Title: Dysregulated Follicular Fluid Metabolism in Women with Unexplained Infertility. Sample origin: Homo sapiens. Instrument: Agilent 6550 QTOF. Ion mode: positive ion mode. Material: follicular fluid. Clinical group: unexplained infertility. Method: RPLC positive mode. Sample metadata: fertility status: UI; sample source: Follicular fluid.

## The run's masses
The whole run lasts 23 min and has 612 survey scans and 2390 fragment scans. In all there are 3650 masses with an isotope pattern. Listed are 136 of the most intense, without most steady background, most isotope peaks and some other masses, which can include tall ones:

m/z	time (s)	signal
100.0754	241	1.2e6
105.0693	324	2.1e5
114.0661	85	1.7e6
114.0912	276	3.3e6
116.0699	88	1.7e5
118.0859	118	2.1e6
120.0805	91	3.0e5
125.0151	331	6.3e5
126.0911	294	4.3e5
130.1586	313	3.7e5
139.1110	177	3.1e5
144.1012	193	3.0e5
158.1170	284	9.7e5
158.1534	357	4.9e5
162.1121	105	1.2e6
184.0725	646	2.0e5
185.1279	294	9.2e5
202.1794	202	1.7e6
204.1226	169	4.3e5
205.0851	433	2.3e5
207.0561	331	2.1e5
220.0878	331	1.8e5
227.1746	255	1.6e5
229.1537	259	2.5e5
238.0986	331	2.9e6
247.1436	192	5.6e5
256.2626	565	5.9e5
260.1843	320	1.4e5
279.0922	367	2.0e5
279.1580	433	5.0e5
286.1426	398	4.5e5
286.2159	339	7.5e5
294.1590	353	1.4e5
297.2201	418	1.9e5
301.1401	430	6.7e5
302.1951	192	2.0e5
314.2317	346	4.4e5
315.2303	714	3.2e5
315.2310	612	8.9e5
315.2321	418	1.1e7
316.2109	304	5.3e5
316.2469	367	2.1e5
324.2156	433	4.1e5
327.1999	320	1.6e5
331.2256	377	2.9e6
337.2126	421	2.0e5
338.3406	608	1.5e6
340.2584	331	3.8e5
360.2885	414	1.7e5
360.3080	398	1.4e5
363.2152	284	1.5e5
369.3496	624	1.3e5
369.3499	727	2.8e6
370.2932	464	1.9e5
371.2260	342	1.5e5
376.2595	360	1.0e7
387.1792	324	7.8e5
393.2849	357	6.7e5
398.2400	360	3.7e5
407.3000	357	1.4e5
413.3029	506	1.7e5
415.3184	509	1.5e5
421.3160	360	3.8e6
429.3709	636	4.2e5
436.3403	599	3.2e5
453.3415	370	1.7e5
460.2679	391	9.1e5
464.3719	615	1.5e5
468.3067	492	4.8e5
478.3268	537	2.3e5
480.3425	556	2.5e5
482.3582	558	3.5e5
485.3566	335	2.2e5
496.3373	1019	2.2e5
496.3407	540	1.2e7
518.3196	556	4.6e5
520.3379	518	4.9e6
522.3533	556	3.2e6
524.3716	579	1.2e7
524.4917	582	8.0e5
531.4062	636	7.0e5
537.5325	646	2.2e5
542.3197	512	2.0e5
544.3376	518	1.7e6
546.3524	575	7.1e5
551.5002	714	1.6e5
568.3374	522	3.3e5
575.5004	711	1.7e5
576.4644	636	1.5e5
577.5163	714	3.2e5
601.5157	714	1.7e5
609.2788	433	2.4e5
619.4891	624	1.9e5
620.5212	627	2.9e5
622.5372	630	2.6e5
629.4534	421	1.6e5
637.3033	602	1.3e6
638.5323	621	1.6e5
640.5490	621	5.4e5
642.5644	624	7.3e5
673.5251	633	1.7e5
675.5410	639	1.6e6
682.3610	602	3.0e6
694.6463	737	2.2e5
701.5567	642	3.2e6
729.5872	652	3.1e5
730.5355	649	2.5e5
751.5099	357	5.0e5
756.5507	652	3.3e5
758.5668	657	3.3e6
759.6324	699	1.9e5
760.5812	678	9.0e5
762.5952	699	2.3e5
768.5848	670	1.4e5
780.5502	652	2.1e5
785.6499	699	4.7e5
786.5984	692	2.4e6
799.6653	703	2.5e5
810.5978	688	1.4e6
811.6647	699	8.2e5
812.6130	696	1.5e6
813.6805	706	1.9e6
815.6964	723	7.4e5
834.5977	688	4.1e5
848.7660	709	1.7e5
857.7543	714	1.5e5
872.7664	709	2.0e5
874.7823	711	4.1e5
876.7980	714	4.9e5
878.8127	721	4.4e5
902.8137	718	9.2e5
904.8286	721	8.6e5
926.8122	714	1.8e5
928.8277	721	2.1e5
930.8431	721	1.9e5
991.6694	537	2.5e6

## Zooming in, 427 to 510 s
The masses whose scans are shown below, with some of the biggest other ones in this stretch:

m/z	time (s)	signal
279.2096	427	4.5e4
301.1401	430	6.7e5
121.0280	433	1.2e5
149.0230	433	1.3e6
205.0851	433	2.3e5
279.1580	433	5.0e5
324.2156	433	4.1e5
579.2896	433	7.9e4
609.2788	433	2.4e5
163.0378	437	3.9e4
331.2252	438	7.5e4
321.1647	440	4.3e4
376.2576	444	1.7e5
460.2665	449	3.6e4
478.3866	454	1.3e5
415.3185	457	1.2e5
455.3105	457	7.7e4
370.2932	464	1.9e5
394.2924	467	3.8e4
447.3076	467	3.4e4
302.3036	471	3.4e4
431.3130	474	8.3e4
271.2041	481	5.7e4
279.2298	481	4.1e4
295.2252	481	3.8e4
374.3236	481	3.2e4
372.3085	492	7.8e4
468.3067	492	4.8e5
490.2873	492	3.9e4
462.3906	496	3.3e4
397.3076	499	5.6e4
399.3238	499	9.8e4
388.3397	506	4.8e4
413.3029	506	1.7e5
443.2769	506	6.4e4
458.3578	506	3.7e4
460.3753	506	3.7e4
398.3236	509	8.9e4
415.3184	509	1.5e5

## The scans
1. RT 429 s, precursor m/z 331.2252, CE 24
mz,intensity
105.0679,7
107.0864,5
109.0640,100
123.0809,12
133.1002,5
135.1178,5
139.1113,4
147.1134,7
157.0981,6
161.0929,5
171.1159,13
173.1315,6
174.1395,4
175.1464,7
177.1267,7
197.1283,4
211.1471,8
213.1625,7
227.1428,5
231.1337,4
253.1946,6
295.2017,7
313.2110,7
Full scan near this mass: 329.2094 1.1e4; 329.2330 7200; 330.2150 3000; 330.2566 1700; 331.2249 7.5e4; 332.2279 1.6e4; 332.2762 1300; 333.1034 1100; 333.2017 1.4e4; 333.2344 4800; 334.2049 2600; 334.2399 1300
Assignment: Ion formula C21H31O3+; adduct and structure open. Estimated probability 1.00.

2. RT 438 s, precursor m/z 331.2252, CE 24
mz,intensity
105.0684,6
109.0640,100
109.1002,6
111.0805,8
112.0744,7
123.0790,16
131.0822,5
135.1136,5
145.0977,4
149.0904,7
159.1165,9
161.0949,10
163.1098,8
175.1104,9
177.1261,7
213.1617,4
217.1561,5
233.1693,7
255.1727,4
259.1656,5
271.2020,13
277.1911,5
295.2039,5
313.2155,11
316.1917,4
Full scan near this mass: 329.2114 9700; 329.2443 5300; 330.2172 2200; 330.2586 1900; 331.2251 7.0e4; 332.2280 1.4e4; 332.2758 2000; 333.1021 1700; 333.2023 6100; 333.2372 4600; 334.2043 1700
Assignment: Ion C21H31O3+, likely [M+H]+ of C21H30O3; structure open. Estimated probability 1.00.

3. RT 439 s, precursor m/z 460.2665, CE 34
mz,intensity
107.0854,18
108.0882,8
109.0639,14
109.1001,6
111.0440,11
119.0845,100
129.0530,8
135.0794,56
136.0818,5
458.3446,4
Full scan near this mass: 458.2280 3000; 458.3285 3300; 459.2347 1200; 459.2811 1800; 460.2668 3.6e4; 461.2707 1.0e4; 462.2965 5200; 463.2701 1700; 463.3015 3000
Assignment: Best ion formula, uncertain: C26H38NO6+. Estimated probability 0.72.

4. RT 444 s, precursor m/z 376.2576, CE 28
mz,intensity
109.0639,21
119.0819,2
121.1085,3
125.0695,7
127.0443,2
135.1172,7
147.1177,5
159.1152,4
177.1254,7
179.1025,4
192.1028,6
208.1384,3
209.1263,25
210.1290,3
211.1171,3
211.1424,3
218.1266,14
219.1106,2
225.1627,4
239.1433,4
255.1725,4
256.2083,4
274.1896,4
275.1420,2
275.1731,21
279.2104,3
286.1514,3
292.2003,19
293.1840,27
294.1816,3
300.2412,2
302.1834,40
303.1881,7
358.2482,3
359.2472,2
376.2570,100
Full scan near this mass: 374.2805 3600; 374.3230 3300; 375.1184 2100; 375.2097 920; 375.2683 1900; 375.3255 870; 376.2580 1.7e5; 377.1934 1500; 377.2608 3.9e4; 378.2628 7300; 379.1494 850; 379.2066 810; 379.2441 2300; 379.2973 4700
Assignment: Best ion formula, uncertain: C21H34N3O3+. Estimated probability 0.75.

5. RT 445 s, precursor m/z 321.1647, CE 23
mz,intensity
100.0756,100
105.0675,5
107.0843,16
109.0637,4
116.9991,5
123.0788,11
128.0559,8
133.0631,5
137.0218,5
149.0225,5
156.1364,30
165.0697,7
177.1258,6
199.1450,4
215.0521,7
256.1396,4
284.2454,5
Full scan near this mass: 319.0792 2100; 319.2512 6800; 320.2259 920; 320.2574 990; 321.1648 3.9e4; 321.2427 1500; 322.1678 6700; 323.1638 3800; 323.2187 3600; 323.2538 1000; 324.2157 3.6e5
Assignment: By mass alone: 165.0697 C13H9+, 107.0843 C8H11+, 100.0756 C5H10NO+.

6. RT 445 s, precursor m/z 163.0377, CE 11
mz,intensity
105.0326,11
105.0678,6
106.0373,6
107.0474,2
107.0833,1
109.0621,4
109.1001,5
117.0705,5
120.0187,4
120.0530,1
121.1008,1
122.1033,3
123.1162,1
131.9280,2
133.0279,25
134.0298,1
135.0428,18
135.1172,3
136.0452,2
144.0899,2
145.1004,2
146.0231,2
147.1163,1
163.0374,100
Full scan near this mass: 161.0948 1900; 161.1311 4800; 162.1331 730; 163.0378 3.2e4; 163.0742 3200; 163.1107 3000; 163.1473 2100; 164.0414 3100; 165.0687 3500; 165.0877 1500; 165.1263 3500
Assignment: Ion C9H7O3+, likely [M+H]+ of C9H6O3; structure open. Estimated probability 0.72.
Candidates, with the chance of each:
4-Methylphthalic anhydride, Cc1ccc2c(c1)C(=O)OC2=O as [M+H]+, p=0.13
3-hydroxy-4-methoxy-3H-2-benzofuran-1-one, COc1cccc2c1C(O)OC2=O as [M+H-H2O]+, p=0.05
1-benzofuran-2-yl formate, O=COc1cc2ccccc2o1 as [M+H]+, p=0.03
not listed, p=0.79

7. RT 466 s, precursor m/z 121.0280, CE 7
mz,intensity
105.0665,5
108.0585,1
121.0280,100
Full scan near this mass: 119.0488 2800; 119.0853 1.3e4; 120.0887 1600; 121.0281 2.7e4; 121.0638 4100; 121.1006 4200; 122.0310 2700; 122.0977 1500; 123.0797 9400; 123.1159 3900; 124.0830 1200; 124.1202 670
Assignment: Best ion formula, uncertain: C7H5O2+. A better scan would help confirm this.

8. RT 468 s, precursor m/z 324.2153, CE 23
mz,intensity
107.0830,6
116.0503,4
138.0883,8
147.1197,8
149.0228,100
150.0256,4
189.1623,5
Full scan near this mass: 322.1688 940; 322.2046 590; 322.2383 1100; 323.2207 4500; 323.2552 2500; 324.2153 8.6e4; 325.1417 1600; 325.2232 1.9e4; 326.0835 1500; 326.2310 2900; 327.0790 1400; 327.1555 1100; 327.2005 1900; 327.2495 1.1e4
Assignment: Best ion formula, uncertain: C18H30NO4+. Estimated probability 0.88.

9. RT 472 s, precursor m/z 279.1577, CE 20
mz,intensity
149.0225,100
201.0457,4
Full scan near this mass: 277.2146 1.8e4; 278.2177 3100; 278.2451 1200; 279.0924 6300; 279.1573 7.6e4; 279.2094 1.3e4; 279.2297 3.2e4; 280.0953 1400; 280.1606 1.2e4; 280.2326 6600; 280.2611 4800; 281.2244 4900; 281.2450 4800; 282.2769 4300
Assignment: Likely Dibutyl phthalate, CCCCOC(=O)c1ccccc1C(=O)OCCCC or a close isomer (C16H22O4, [M+H]+). Estimated probability 0.80.

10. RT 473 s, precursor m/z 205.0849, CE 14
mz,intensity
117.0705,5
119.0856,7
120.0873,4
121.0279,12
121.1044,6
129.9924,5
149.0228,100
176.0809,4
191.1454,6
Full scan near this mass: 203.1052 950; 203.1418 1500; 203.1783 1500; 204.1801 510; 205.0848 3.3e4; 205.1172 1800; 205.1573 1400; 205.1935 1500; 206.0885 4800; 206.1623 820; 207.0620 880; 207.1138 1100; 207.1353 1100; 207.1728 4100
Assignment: Ion formula C12H13O3+; adduct and structure open. Estimated probability 0.97.

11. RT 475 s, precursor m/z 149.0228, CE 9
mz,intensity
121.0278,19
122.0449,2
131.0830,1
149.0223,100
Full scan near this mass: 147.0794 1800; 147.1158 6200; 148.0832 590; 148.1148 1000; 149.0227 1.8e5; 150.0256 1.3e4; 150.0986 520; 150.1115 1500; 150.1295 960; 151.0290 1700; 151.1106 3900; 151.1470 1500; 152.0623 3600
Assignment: Ion formula C8H5O3+; adduct and structure open. Estimated probability 0.98.

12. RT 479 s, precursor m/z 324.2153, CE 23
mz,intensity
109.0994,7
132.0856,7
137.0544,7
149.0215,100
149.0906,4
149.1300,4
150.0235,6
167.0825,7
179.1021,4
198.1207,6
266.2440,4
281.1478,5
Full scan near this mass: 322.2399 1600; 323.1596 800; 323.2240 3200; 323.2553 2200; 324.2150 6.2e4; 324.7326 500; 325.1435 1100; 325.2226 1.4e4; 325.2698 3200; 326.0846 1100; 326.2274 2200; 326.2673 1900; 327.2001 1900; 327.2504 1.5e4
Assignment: Best ion formula, uncertain: C18H30NO4+. A better scan would help confirm this. Estimated probability 0.87.

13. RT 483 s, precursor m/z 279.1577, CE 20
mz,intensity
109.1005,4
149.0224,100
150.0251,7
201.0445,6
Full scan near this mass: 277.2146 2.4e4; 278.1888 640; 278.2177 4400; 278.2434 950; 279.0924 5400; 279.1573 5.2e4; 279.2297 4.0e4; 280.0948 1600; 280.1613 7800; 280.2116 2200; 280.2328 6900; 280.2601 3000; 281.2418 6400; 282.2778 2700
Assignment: Tentatively Dibutyl phthalate, CCCCOC(=O)c1ccccc1C(=O)OCCCC or a related isomer (C16H22O4, [M+H]+). Estimated probability 0.51. Likely class: Benzene and substituted derivatives.

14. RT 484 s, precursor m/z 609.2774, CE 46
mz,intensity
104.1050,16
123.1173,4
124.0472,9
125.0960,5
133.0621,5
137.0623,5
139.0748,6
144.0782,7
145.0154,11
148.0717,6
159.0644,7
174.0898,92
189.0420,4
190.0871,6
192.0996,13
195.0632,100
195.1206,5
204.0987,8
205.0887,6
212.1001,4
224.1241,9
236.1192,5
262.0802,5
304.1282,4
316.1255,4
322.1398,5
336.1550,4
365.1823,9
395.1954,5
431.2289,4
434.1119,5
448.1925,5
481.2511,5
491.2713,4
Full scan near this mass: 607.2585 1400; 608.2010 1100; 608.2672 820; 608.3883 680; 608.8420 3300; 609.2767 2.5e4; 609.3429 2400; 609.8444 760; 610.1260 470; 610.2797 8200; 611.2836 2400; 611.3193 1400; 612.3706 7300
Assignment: Tentative: Reserpine (C33H40N2O9, [M+H]+), COC(=O)C1C2CC3c4[nH]c5cc(OC)ccc5c4CCN3CC2CC(OC(=O)c2cc(OC)c(OC)c(OC)c2)C1OC, or a close isomer.

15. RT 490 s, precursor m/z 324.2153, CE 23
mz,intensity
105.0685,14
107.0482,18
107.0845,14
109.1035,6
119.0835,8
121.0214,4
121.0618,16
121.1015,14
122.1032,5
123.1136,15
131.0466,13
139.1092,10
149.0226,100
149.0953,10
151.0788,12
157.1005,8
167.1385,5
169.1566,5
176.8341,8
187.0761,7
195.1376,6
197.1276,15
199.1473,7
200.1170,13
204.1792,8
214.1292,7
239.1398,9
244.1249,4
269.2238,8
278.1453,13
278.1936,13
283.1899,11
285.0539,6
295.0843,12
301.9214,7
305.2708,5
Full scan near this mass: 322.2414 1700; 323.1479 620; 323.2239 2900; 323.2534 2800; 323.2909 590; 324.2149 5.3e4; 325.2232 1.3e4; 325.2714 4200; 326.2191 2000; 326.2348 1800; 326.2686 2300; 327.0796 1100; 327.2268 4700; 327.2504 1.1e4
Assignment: Best ion formula, uncertain: C18H30NO4+. Estimated probability 0.88.

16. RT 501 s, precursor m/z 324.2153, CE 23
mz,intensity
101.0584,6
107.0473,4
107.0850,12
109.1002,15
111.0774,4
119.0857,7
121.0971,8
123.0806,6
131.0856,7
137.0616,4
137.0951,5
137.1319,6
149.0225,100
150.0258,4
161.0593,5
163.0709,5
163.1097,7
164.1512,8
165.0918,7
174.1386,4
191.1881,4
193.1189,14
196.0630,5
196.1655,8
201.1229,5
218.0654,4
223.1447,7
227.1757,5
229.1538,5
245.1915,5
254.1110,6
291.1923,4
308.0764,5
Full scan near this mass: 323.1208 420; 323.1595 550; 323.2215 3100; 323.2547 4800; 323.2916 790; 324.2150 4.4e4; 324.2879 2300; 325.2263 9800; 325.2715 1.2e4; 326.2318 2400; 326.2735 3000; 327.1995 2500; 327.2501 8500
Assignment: Best ion formula, uncertain: C18H30NO4+. A better scan would help confirm this. Estimated probability 0.85.

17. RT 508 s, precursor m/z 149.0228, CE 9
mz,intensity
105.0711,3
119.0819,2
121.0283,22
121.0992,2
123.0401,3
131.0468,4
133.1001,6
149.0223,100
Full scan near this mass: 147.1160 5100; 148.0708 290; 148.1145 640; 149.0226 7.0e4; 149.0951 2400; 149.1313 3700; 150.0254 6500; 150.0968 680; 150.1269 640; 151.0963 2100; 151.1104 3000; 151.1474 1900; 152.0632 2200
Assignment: Ion formula C8H5O3+; adduct and structure open. Estimated probability 0.91.

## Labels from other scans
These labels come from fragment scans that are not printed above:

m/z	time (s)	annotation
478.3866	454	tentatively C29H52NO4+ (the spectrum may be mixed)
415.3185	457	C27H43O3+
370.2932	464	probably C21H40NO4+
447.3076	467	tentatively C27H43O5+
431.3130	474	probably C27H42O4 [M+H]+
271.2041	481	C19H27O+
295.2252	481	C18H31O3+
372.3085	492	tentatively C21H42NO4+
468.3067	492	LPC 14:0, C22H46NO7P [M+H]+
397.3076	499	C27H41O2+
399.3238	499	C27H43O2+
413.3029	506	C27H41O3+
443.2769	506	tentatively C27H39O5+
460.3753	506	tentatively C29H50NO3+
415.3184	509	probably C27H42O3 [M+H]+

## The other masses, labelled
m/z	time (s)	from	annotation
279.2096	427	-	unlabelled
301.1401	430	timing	probably [M+Na]+ of the molecule that gives 279.1580 (likely Dibutyl phthalate or an isomer), usually a lab contaminant
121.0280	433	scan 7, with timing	C7H5O2+, probably an in-source fragment of the molecule that gives 149.0230 (C8H5O3+)
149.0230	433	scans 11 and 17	C8H5O3+
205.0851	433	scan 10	C12H13O3+
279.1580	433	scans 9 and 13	likely Dibutyl phthalate or an isomer, C16H22O4 [M+H]+, usually a lab contaminant
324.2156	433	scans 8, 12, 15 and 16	tentatively C18H30NO4+
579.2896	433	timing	probably [2M+Na]+ of the molecule that gives 279.1580 (likely Dibutyl phthalate or an isomer), usually a lab contaminant
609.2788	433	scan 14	tentatively Reserpine or an isomer, C33H40N2O9 [M+H]+, often an added standard
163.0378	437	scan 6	probably C9H6O3 [M+H]+
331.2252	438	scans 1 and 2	probably C21H30O3 [M+H]+
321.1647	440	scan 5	unlabelled
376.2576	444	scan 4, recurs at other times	tentatively C21H34N3O3+ (perhaps background, or a peak's tail)
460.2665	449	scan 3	tentatively C26H38NO6+
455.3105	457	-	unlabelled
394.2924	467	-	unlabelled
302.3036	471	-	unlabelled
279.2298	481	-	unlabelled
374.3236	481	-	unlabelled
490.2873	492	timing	probably [M+Na]+ of the molecule that gives 468.3067 (LPC 14:0)
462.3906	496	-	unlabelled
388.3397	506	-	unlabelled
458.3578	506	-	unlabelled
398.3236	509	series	likely a PEG-type polymer or detergent, in a series 44.026 Da apart in neutral mass

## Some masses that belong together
- At 433 s, 3 masses probably come from one molecule, likely Dibutyl phthalate or an isomer (C16H22O4), usually a lab contaminant: 279.1580 [M+H]+, 301.1401 [M+Na]+ and 579.2896 [2M+Na]+.
- At 492 s, 2 masses probably come from one molecule, LPC 14:0 (C22H46NO7P): 468.3067 [M+H]+ and 490.2873 [M+Na]+.